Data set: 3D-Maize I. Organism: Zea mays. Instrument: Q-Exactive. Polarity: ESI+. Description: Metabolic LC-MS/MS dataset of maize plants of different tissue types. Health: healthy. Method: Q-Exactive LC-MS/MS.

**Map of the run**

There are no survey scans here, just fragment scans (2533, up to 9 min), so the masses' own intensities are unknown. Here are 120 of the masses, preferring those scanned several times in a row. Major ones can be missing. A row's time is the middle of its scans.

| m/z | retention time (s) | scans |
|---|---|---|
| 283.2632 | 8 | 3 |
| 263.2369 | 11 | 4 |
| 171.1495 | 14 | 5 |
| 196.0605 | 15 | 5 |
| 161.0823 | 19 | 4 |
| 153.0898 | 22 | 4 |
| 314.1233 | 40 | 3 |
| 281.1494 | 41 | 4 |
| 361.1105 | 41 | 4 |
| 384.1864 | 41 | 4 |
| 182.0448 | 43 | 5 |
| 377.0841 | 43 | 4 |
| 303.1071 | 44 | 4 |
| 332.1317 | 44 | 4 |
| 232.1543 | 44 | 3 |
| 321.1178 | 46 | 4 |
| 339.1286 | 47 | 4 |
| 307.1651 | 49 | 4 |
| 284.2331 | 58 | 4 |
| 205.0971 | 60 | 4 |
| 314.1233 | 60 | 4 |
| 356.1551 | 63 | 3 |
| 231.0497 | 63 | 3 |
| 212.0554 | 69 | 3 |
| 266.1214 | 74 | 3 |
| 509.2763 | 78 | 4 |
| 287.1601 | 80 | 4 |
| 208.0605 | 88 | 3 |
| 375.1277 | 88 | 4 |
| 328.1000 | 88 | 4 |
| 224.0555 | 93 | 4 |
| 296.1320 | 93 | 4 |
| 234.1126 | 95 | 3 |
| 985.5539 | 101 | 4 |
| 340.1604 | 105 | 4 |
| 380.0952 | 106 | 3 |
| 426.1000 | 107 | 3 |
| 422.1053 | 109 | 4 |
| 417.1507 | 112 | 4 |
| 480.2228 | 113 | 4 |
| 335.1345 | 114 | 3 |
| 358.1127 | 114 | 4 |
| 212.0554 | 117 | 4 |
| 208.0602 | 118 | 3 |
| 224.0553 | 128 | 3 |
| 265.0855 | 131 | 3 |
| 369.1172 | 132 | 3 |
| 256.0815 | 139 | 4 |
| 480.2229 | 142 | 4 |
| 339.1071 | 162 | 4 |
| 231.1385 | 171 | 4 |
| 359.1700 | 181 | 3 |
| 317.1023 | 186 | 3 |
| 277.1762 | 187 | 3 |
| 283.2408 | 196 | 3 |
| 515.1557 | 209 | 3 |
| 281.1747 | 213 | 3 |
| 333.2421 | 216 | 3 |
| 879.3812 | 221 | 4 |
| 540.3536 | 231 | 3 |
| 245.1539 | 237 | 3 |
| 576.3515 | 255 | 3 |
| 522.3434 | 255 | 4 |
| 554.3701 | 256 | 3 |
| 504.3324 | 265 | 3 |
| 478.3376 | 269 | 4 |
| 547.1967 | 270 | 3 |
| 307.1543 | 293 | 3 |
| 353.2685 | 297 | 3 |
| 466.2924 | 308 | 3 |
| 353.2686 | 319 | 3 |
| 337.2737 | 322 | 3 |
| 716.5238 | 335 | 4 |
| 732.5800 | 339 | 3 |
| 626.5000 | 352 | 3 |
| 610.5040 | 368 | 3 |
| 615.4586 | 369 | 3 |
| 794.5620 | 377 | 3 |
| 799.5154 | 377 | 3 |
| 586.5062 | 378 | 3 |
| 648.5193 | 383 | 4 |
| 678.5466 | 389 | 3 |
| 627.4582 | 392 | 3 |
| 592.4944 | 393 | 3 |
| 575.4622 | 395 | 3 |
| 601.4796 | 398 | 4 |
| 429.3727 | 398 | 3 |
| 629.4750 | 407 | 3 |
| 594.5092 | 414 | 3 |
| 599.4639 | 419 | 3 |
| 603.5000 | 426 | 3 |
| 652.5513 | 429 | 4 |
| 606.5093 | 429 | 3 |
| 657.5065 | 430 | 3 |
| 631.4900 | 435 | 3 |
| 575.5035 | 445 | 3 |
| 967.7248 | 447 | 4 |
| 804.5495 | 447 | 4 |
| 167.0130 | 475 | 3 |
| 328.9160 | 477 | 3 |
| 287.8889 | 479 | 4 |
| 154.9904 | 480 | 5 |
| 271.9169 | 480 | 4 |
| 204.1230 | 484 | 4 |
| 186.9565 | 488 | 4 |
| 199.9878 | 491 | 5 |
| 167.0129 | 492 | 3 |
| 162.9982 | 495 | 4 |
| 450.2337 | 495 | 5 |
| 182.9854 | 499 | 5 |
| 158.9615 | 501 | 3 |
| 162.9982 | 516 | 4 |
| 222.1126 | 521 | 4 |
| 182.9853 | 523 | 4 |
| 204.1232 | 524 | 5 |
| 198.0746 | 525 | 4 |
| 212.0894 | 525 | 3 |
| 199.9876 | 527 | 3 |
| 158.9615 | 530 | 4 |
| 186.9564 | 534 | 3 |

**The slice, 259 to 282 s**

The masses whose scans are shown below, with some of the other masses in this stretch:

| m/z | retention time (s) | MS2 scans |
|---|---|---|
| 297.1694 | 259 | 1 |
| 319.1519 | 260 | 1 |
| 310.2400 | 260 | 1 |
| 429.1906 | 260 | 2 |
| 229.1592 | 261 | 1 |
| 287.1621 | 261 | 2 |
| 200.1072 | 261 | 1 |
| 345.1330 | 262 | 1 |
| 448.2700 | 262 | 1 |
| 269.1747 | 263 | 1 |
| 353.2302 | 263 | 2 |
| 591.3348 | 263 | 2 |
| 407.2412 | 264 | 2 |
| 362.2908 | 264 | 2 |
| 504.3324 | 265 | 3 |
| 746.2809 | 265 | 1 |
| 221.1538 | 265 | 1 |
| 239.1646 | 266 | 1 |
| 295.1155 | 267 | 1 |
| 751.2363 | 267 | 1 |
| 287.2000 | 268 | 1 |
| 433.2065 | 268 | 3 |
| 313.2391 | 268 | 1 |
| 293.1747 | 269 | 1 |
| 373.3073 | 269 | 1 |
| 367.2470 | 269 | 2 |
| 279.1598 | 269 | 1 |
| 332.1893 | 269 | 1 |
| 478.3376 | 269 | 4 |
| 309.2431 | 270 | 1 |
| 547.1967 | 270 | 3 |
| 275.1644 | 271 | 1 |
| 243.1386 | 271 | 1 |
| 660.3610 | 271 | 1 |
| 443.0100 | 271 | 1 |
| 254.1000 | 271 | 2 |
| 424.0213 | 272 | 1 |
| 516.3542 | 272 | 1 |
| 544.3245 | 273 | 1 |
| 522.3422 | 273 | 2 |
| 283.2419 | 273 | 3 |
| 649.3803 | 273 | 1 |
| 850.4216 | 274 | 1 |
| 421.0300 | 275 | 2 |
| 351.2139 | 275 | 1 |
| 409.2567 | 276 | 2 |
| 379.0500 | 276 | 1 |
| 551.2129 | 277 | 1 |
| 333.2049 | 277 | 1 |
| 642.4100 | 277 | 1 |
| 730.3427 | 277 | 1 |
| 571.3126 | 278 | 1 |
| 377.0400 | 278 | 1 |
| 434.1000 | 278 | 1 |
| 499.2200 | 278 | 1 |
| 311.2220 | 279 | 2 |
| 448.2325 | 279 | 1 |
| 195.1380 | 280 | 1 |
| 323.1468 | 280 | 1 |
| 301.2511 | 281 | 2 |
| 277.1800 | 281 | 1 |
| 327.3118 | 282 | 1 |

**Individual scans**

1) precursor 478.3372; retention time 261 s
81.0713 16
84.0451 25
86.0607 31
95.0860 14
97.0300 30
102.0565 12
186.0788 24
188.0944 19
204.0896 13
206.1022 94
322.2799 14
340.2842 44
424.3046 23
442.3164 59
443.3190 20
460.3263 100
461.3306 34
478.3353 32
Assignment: Ion C24H48NO8+, likely [M+H]+ of C24H47NO8; structure open.
Peaks: m/z 84.0451 C4H6NO+ | m/z 86.0607 C4H8NO+ | m/z 95.0860 C7H11+ | m/z 206.1022 C8H16NO5+ | m/z 340.2842 C20H38NO3+ | m/z 442.3164 C24H44NO6+ | m/z 460.3263 C24H46NO7+ | m/z 478.3353 C24H48NO8+ (precursor)

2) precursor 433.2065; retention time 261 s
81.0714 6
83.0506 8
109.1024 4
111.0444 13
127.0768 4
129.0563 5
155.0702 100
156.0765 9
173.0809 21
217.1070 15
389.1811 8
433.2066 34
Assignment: Best ion formula, uncertain: C20H33O10+. This ion alone may not settle the call.
Peaks: m/z 111.0444 C6H7O2+ | m/z 155.0702 C8H11O3+ | m/z 173.0809 C8H13O4+ | m/z 217.1070 C10H17O5+ | m/z 389.1811 C18H29O9+ | m/z 433.2066 C20H33O10+ (precursor)

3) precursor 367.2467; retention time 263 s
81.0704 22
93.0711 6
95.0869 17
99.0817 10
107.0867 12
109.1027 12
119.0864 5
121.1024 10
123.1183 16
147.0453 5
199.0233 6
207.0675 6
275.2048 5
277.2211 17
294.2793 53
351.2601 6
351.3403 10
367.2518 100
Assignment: Low-mass fragments fit 119.0864 C9H11+, 81.0704 C6H9+. Formula: undetermined. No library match.

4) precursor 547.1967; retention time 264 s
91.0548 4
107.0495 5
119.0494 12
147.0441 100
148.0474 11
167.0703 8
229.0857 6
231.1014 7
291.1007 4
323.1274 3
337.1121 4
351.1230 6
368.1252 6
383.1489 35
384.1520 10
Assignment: Ion C31H31O9+, likely [M+H]+ of C31H30O9; structure open.
Peaks: m/z 107.0495 C7H7O+ | m/z 119.0494 C8H7O+ | m/z 147.0441 C9H7O2+ | m/z 167.0703 C9H11O3+ | m/z 229.0857 C14H13O3+ | m/z 231.1014 C14H15O3+ | m/z 291.1007 C19H15O3+ | m/z 351.1230 C21H19O5+ | m/z 383.1489 C22H23O6+

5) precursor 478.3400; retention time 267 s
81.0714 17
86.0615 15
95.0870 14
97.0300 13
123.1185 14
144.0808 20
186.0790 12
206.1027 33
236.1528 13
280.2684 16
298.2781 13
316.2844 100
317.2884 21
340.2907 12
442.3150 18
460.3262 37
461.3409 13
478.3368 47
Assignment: Ion C24H48NO8+, likely [M+H]+ of C24H47NO8; structure open. A better scan would help confirm this.
Peaks: m/z 144.0808 C10H10N+ | m/z 206.1027 C8H16NO5+ | m/z 316.2844 C18H38NO3+ | m/z 442.3150 C24H44NO6+ | m/z 460.3262 C24H46NO7+ | m/z 478.3368 C24H48NO8+ (precursor)

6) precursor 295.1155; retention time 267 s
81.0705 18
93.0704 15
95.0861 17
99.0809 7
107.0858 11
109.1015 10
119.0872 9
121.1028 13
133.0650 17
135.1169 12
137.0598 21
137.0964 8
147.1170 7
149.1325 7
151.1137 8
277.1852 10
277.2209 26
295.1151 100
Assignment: Low-mass fragments fit 137.0964 C9H13O+, 135.1169 C10H15+, 109.1015 C8H13+, 107.0858 C8H11+, 99.0809 C6H11O+, 95.0861 C7H11+, 93.0704 C7H9+, 81.0705 C6H9+. Formula: undetermined. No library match.

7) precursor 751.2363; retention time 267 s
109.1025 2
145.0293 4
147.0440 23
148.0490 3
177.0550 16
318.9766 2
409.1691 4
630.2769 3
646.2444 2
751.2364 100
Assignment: Ion C40H40NaO13+, likely [M+Na]+ of C40H40O13; structure open. This ion alone may not settle the call.
Peaks: m/z 145.0293 C9H5O2+ | m/z 147.0440 C9H7O2+ | m/z 177.0550 C10H9O3+ | m/z 646.2444 C36H38O11+• | m/z 751.2364 C40H40NaO13+ (precursor)

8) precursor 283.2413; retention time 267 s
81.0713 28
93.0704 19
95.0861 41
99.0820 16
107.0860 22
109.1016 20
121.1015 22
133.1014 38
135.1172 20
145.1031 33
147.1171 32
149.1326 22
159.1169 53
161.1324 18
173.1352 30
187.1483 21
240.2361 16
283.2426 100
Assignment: Ion formula C21H31+; adduct and structure open.
Peaks: m/z 93.0704 C7H9+ | m/z 95.0861 C7H11+ | m/z 107.0860 C8H11+ | m/z 109.1016 C8H13+ | m/z 121.1015 C9H13+ | m/z 133.1014 C10H13+ | m/z 135.1172 C10H15+ | m/z 147.1171 C11H15+ | m/z 149.1326 C11H17+ | m/z 159.1169 C12H15+ | m/z 161.1324 C12H17+ | m/z 187.1483 C14H19+ | m/z 283.2426 C21H31+ (precursor)
Candidates for C21H34O2 [M+H-2H2O]+, with the chance of each: C=CC1CCC2C3C(O)CC4CC(O)CCC4(C)C3CCC12C (0.08) | C=CC1CCC2C3CCC4CC(O)CCC4(C)C3CC(O)C12C (0.08) | something else (0.84)

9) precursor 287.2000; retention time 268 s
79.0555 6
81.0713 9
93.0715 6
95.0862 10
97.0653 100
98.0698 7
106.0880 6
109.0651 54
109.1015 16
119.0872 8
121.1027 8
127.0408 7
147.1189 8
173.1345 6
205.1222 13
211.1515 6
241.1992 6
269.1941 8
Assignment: Ranked ion formulas (unconfirmed): C19H27O2+, score 0.61. Top candidate: [M+H]+ of C19H26O2. Assuming C19H27O2+: fragment formulas: 205.1222 C13H17O2+, 109.1015 C8H13+, 109.0651 C7H9O+, 97.0653 C6H9O+, 95.0862 C7H11+. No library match.

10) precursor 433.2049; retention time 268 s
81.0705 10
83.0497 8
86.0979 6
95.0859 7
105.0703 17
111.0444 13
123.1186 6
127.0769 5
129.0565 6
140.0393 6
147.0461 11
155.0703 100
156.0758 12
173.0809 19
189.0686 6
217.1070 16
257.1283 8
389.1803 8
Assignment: Tentatively 1,4,7,14,17,20-hexaoxacyclohexacosane-8,13,21,26-tetrone, O=C1CCCCC(=O)OCCOCCOC(=O)CCCCC(=O)OCCOCCO1 (C20H32O10, [M+H]+).
Peaks: m/z 81.0705 C6H9+ | m/z 83.0497 C5H7O+ | m/z 95.0859 C7H11+ | m/z 105.0703 C8H9+ | m/z 111.0444 C6H7O2+ | m/z 155.0703 C8H11O3+ | m/z 173.0809 C8H13O4+ | m/z 217.1070 C10H17O5+ | m/z 389.1803 C18H29O9+
Candidates for C20H32O10 [M+H]+, with the chance of each: 1,4,7,14,17,20-hexaoxacyclohexacosane-8,13,21,26-tetrone, O=C1CCCCC(=O)OCCOCCOC(=O)CCCCC(=O)OCCOCCO1 (0.62) | something else (0.38)

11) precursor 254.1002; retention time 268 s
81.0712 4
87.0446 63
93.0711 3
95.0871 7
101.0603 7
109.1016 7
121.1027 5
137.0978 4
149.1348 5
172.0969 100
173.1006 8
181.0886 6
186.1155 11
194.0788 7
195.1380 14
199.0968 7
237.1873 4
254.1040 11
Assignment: Tentatively 2-[acetyl(2-acetyloxyethyl)amino]ethyl acetate, CC(=O)OCCN(CCOC(C)=O)C(C)=O (C10H17NO5, [M+Na]+).
Peaks: m/z 87.0446 C4H7O2+ | m/z 101.0603 C5H9O2+ | m/z 109.1016 C8H13+ | m/z 172.0969 C8H14NO3+ | m/z 194.0788 C8H13NNaO3+ | m/z 199.0968 C10H15O4+
Candidates for C10H17NO5 [M+Na]+, with the chance of each: 2-[acetyl(2-acetyloxyethyl)amino]ethyl acetate, CC(=O)OCCN(CCOC(C)=O)C(C)=O (0.61) | something else (0.39)

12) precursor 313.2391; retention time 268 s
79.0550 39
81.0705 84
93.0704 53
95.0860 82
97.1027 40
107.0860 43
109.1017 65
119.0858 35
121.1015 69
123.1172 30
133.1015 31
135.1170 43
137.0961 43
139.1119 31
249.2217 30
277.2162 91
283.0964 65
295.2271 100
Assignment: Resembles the [M+H-H2O]+ spectrum of FA 18:2;O3 (m/z 311.2217); the precursor differs by +H2. Ion formula C18H33O4+. Treat the relationship as a lead only.
Peaks: m/z 79.0550 C6H7+ | m/z 81.0705 C6H9+ | m/z 93.0704 C7H9+ | m/z 95.0860 C7H11+ | m/z 107.0860 C8H11+ | m/z 109.1017 C8H13+ | m/z 119.0858 C9H11+ | m/z 121.1015 C9H13+ | m/z 123.1172 C9H15+ | m/z 133.1015 C10H13+ | m/z 135.1170 C10H15+ | m/z 137.0961 C9H13O+ | m/z 139.1119 C9H15O+ | m/z 277.2162 C18H29O2+ | m/z 295.2271 C18H31O3+

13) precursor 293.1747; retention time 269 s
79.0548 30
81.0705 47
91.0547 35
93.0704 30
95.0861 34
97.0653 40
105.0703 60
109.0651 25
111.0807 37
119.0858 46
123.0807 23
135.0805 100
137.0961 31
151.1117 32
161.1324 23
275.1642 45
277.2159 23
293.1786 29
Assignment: Ion formula C17H25O4+; adduct and structure open.
Peaks: m/z 79.0548 C6H7+ | m/z 81.0705 C6H9+ | m/z 91.0547 C7H7+ | m/z 93.0704 C7H9+ | m/z 95.0861 C7H11+ | m/z 97.0653 C6H9O+ | m/z 105.0703 C8H9+ | m/z 109.0651 C7H9O+ | m/z 111.0807 C7H11O+ | m/z 119.0858 C9H11+ | m/z 123.0807 C8H11O+ | m/z 135.0805 C9H11O+ | m/z 137.0961 C9H13O+ | m/z 151.1117 C10H15O+ | m/z 161.1324 C12H17+ | m/z 275.1642 C17H23O3+ | m/z 293.1786 C17H25O4+ (precursor)

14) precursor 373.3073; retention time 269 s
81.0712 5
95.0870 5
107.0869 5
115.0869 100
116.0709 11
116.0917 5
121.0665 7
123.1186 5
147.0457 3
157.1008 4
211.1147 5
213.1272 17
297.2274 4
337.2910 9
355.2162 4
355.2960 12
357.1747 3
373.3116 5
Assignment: Ranked ion formulas (unconfirmed): C20H41N2O4+, score 0.52. Top candidate: [M+H]+ of C20H40N2O4. Assuming C20H41N2O4+: assigned product ions: 355.2960 C20H39N2O3+, 116.0709 C5H10NO2+, 115.0869 C5H11N2O+. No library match.

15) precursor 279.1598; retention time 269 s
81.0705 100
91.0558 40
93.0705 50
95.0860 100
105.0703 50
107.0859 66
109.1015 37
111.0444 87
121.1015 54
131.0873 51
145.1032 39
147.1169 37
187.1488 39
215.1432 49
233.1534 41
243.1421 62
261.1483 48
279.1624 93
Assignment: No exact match. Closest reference: 12,15-dihydroxy-7-methyl-8-oxabicyclo[11.3.0]hexadeca-2,10-dien-9-one, CC1CCCC=CC2CC(O)CC2C(O)C=CC(=O)O1 ([M+H-H2O]+ 263.1642), shifted by +15.9949 (+O). That gives C16H23O4+. Reads as an extra oxygen (hydroxylated or oxidized form). Treat the relationship as a lead only.
Peaks: m/z 81.0705 C6H9+ | m/z 93.0705 C7H9+ | m/z 95.0860 C7H11+ | m/z 105.0703 C8H9+ | m/z 107.0859 C8H11+ | m/z 109.1015 C8H13+ | m/z 111.0444 C6H7O2+ | m/z 121.1015 C9H13+ | m/z 147.1169 C11H15+ | m/z 215.1432 C15H19O+ | m/z 233.1534 C15H21O2+ | m/z 261.1483 C16H21O3+ | m/z 279.1624 C16H23O4+ (precursor)

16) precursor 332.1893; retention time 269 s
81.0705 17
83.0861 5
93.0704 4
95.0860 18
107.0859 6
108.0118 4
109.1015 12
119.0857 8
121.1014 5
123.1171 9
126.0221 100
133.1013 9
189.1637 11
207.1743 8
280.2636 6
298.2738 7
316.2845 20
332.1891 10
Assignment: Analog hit: FA 18:2 amide of taurine | [M+H]+ | delta -56.0626 | -C4H8. Ion C16H30NO4S+, neutral C16H29NO4S. Most simply C4H8 fewer (shorter chain), position undetermined. The scaffold is a hypothesis.
Peaks: m/z 81.0705 C6H9+ | m/z 83.0861 C6H11+ | m/z 93.0704 C7H9+ | m/z 95.0860 C7H11+ | m/z 107.0859 C8H11+ | m/z 108.0118 C2H6NO2S+ | m/z 109.1015 C8H13+ | m/z 119.0857 C9H11+ | m/z 121.1014 C9H13+ | m/z 123.1171 C9H15+ | m/z 126.0221 C2H8NO3S+ | m/z 133.1013 C10H13+ | m/z 189.1637 C14H21+ | m/z 207.1743 C14H23O+ | m/z 332.1891 C16H30NO4S+ (precursor)

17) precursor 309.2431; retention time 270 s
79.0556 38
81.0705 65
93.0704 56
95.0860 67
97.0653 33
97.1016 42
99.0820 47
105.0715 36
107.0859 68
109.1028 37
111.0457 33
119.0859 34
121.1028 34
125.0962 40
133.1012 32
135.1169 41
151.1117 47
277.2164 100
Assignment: Level 3: related to FA 18:3;O, with +CH2 (+14.0157 Da). Likely C19H32O3, observed as [M+H]+. The formula is firmer than the structure.
Peaks: m/z 81.0705 C6H9+ | m/z 93.0704 C7H9+ | m/z 95.0860 C7H11+ | m/z 97.0653 C6H9O+ | m/z 97.1016 C7H13+ | m/z 107.0859 C8H11+ | m/z 119.0859 C9H11+ | m/z 125.0962 C8H13O+ | m/z 133.1012 C10H13+ | m/z 135.1169 C10H15+ | m/z 151.1117 C10H15O+ | m/z 277.2164 C18H29O2+

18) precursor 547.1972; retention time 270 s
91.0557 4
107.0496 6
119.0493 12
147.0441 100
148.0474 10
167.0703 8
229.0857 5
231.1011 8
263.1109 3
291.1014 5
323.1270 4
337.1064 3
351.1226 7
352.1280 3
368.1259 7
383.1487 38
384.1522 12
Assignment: Ion C31H31O9+, likely [M+H]+ of C31H30O9; structure open.
Peaks: m/z 107.0496 C7H7O+ | m/z 119.0493 C8H7O+ | m/z 147.0441 C9H7O2+ | m/z 167.0703 C9H11O3+ | m/z 229.0857 C14H13O3+ | m/z 231.1011 C14H15O3+ | m/z 291.1014 C19H15O3+ | m/z 323.1270 C20H19O4+ | m/z 351.1226 C21H19O5+ | m/z 383.1487 C22H23O6+

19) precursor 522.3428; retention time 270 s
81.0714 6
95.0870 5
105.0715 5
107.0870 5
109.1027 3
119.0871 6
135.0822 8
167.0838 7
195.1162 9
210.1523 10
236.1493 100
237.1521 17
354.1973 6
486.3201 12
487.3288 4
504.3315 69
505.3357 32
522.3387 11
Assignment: Best ion formula, uncertain: C29H48NO7+. This ion alone may not settle the call.
Peaks: m/z 195.1162 C15H15+ | m/z 236.1493 C10H22NO5+ | m/z 486.3201 C29H44NO5+ | m/z 504.3315 C29H46NO6+ | m/z 522.3387 C29H48NO7+ (precursor)

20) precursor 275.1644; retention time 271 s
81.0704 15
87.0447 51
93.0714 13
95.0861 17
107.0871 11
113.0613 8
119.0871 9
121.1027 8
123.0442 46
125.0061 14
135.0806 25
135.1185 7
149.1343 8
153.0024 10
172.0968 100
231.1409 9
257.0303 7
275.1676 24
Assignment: Best ion formula, uncertain: C17H23O3+.
Peaks: m/z 81.0704 C6H9+ | m/z 87.0447 C4H7O2+ | m/z 95.0861 C7H11+ | m/z 123.0442 C7H7O2+ | m/z 135.0806 C9H11O+ | m/z 275.1676 C17H23O3+ (precursor)

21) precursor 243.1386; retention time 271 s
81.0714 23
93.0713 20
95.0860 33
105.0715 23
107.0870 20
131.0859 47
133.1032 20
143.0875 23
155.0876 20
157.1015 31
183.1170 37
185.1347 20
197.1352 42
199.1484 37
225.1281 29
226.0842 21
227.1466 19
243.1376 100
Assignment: Neutral losses: H2O to 225.1281, CO2 to 199.1484, C2H4O2 to 183.1170. Low-mass fragments fit 157.1015 C12H13+, 131.0859 C10H11+, 95.0860 C7H11+. Formula: undetermined. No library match.

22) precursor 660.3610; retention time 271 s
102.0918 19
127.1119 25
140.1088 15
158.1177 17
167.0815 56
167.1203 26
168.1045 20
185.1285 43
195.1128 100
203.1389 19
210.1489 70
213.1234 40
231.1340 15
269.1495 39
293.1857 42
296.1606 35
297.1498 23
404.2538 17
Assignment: Low-mass fragments fit 102.0918 C5H12NO+. Formula: undetermined. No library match.

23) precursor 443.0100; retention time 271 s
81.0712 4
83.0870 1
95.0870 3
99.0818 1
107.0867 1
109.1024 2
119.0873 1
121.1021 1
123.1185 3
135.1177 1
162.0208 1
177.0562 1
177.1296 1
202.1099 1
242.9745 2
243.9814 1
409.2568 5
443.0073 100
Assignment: Low-mass fragments fit 135.1177 C10H15+, 121.1021 C9H13+. Formula: undetermined. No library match.

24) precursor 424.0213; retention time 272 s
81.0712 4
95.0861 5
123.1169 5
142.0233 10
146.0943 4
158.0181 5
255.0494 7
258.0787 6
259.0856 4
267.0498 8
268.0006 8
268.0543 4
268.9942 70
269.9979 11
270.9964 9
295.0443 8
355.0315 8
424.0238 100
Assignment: Low-mass fragments fit 123.1169 C9H15+, 95.0861 C7H11+. Formula: undetermined. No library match.

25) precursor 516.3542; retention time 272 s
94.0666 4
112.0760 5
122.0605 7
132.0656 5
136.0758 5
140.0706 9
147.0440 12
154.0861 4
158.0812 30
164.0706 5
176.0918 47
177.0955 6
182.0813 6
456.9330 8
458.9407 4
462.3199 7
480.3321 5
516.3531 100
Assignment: Low-mass fragments fit 132.0656 C5H10NO3+, 122.0605 C7H8NO+, 112.0760 C6H10NO+. Ranked ion formulas (unconfirmed): C27H50NO8+, score 0.30. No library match.

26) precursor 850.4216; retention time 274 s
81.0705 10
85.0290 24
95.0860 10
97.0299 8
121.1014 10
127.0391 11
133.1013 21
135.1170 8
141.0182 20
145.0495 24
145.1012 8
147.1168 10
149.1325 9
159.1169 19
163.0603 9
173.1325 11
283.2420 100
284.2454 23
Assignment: Low-mass fragments fit 173.1325 C13H17+, 159.1169 C12H15+, 149.1325 C11H17+, 147.1168 C11H15+, 145.1012 C11H13+, 135.1170 C10H15+, 133.1013 C10H13+, 121.1014 C9H13+, 95.0860 C7H11+, 85.0290 C4H5O2+, 81.0705 C6H9+. Formula: undetermined. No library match.

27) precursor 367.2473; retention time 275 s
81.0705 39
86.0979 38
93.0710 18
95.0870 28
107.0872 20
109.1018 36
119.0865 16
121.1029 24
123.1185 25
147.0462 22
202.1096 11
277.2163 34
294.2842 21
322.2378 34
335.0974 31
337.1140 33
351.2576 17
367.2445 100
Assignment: Low-mass fragments fit 119.0865 C9H11+, 109.1018 C8H13+, 81.0705 C6H9+. Formula: undetermined. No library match.

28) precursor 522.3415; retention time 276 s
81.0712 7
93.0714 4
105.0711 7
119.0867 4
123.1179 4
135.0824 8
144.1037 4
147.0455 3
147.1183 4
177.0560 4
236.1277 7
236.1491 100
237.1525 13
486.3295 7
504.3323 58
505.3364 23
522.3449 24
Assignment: Best ion formula, uncertain: C29H48NO7+. This ion alone may not settle the call.
Peaks: m/z 105.0711 C8H9+ | m/z 119.0867 C9H11+ | m/z 236.1277 C13H18NO3+ | m/z 236.1491 C10H22NO5+ | m/z 504.3323 C29H46NO6+ | m/z 522.3449 C29H48NO7+ (precursor)

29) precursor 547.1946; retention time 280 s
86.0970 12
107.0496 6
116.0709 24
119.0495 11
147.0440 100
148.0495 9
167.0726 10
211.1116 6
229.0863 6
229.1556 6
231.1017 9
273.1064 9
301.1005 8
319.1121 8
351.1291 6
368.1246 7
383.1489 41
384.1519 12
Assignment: Low-mass fragments fit 116.0709 C5H10NO2+, 107.0496 C7H7O+, 86.0970 C5H12N+. Formula: undetermined. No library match.

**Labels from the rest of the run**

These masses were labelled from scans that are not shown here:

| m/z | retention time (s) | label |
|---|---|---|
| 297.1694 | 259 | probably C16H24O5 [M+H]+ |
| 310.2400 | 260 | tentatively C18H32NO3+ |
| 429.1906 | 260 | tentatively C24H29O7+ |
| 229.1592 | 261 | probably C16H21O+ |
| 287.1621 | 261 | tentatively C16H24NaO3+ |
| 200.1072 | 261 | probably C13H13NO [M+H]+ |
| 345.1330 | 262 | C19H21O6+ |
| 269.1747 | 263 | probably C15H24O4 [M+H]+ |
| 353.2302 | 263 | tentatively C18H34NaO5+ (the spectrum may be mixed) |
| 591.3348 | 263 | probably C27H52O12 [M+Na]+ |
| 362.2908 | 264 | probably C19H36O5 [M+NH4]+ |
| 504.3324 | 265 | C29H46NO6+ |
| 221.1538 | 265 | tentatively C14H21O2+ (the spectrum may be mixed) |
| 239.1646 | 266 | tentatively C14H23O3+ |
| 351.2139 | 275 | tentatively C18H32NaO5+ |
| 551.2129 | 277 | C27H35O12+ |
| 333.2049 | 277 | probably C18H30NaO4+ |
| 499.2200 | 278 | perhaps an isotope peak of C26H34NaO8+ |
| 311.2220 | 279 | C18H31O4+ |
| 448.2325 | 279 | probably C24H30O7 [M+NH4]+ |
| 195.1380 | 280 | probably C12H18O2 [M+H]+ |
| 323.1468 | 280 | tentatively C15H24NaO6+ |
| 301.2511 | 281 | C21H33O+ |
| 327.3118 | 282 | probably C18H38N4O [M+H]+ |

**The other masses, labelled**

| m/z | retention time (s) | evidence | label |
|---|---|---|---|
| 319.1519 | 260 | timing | probably [M+Na]+ of the molecule that gives 297.1694 (C16H24O5) |
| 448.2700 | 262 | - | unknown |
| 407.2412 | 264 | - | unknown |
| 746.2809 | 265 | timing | probably [M+NH4]+ of the molecule that gives 751.2363 (C40H40O13) |
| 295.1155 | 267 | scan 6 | unknown |
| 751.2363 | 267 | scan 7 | probably C40H40O13 [M+Na]+ |
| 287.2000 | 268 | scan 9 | unknown |
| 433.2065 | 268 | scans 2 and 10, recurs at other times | tentatively 1,4,7,14,17,20-hexaoxacyclohexacosane-8,13,21,26-tetrone, C20H32O10 [M+H]+, usually a lab contaminant (perhaps background, or a peak's tail) |
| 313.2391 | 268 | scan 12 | C18H33O4+ |
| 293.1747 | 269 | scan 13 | C17H25O4+ |
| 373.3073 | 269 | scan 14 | unknown |
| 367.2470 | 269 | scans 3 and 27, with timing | probably [M+Na]+ of the molecule that gives 362.2908 (C19H36O5) |
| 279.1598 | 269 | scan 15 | C16H23O4+ |
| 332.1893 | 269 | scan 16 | probably C16H29NO4S [M+H]+ |
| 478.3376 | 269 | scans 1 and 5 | probably C24H47NO8 [M+H]+ |
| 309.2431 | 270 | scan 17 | probably C19H32O3 [M+H]+ |
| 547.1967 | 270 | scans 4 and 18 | probably C31H30O9 [M+H]+ |
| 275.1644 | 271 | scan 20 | tentatively C17H23O3+ |
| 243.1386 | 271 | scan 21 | unknown |
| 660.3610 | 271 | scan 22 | unknown |
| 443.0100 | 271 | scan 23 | unknown |
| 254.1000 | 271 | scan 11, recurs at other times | tentatively 2-[acetyl(2-acetyloxyethyl)amino]ethyl acetate, C10H17NO5 [M+Na]+, usually a lab contaminant (perhaps background, or a peak's tail) |
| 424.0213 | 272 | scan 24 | unknown |
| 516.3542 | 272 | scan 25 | unknown |
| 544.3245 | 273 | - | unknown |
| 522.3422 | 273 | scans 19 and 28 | tentatively C29H48NO7+ |
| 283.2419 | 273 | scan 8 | C21H31+ |
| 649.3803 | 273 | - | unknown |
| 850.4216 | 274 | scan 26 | unknown |
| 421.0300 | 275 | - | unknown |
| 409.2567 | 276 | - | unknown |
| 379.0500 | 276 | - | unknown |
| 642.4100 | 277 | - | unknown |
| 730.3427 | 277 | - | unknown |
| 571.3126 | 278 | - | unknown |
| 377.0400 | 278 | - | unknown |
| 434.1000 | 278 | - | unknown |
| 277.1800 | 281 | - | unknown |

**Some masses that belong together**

- At 259 s, 2 masses probably come from one molecule, C16H24O5: 297.1694 [M+H]+ and 319.1519 [M+Na]+.
- At 264 s, 2 masses probably come from one molecule, C19H36O5: 362.2908 [M+NH4]+ and 367.2470 [M+Na]+.
- At 267 s, 2 masses probably come from one molecule, C40H40O13: 751.2363 [M+Na]+ and 746.2809 [M+NH4]+.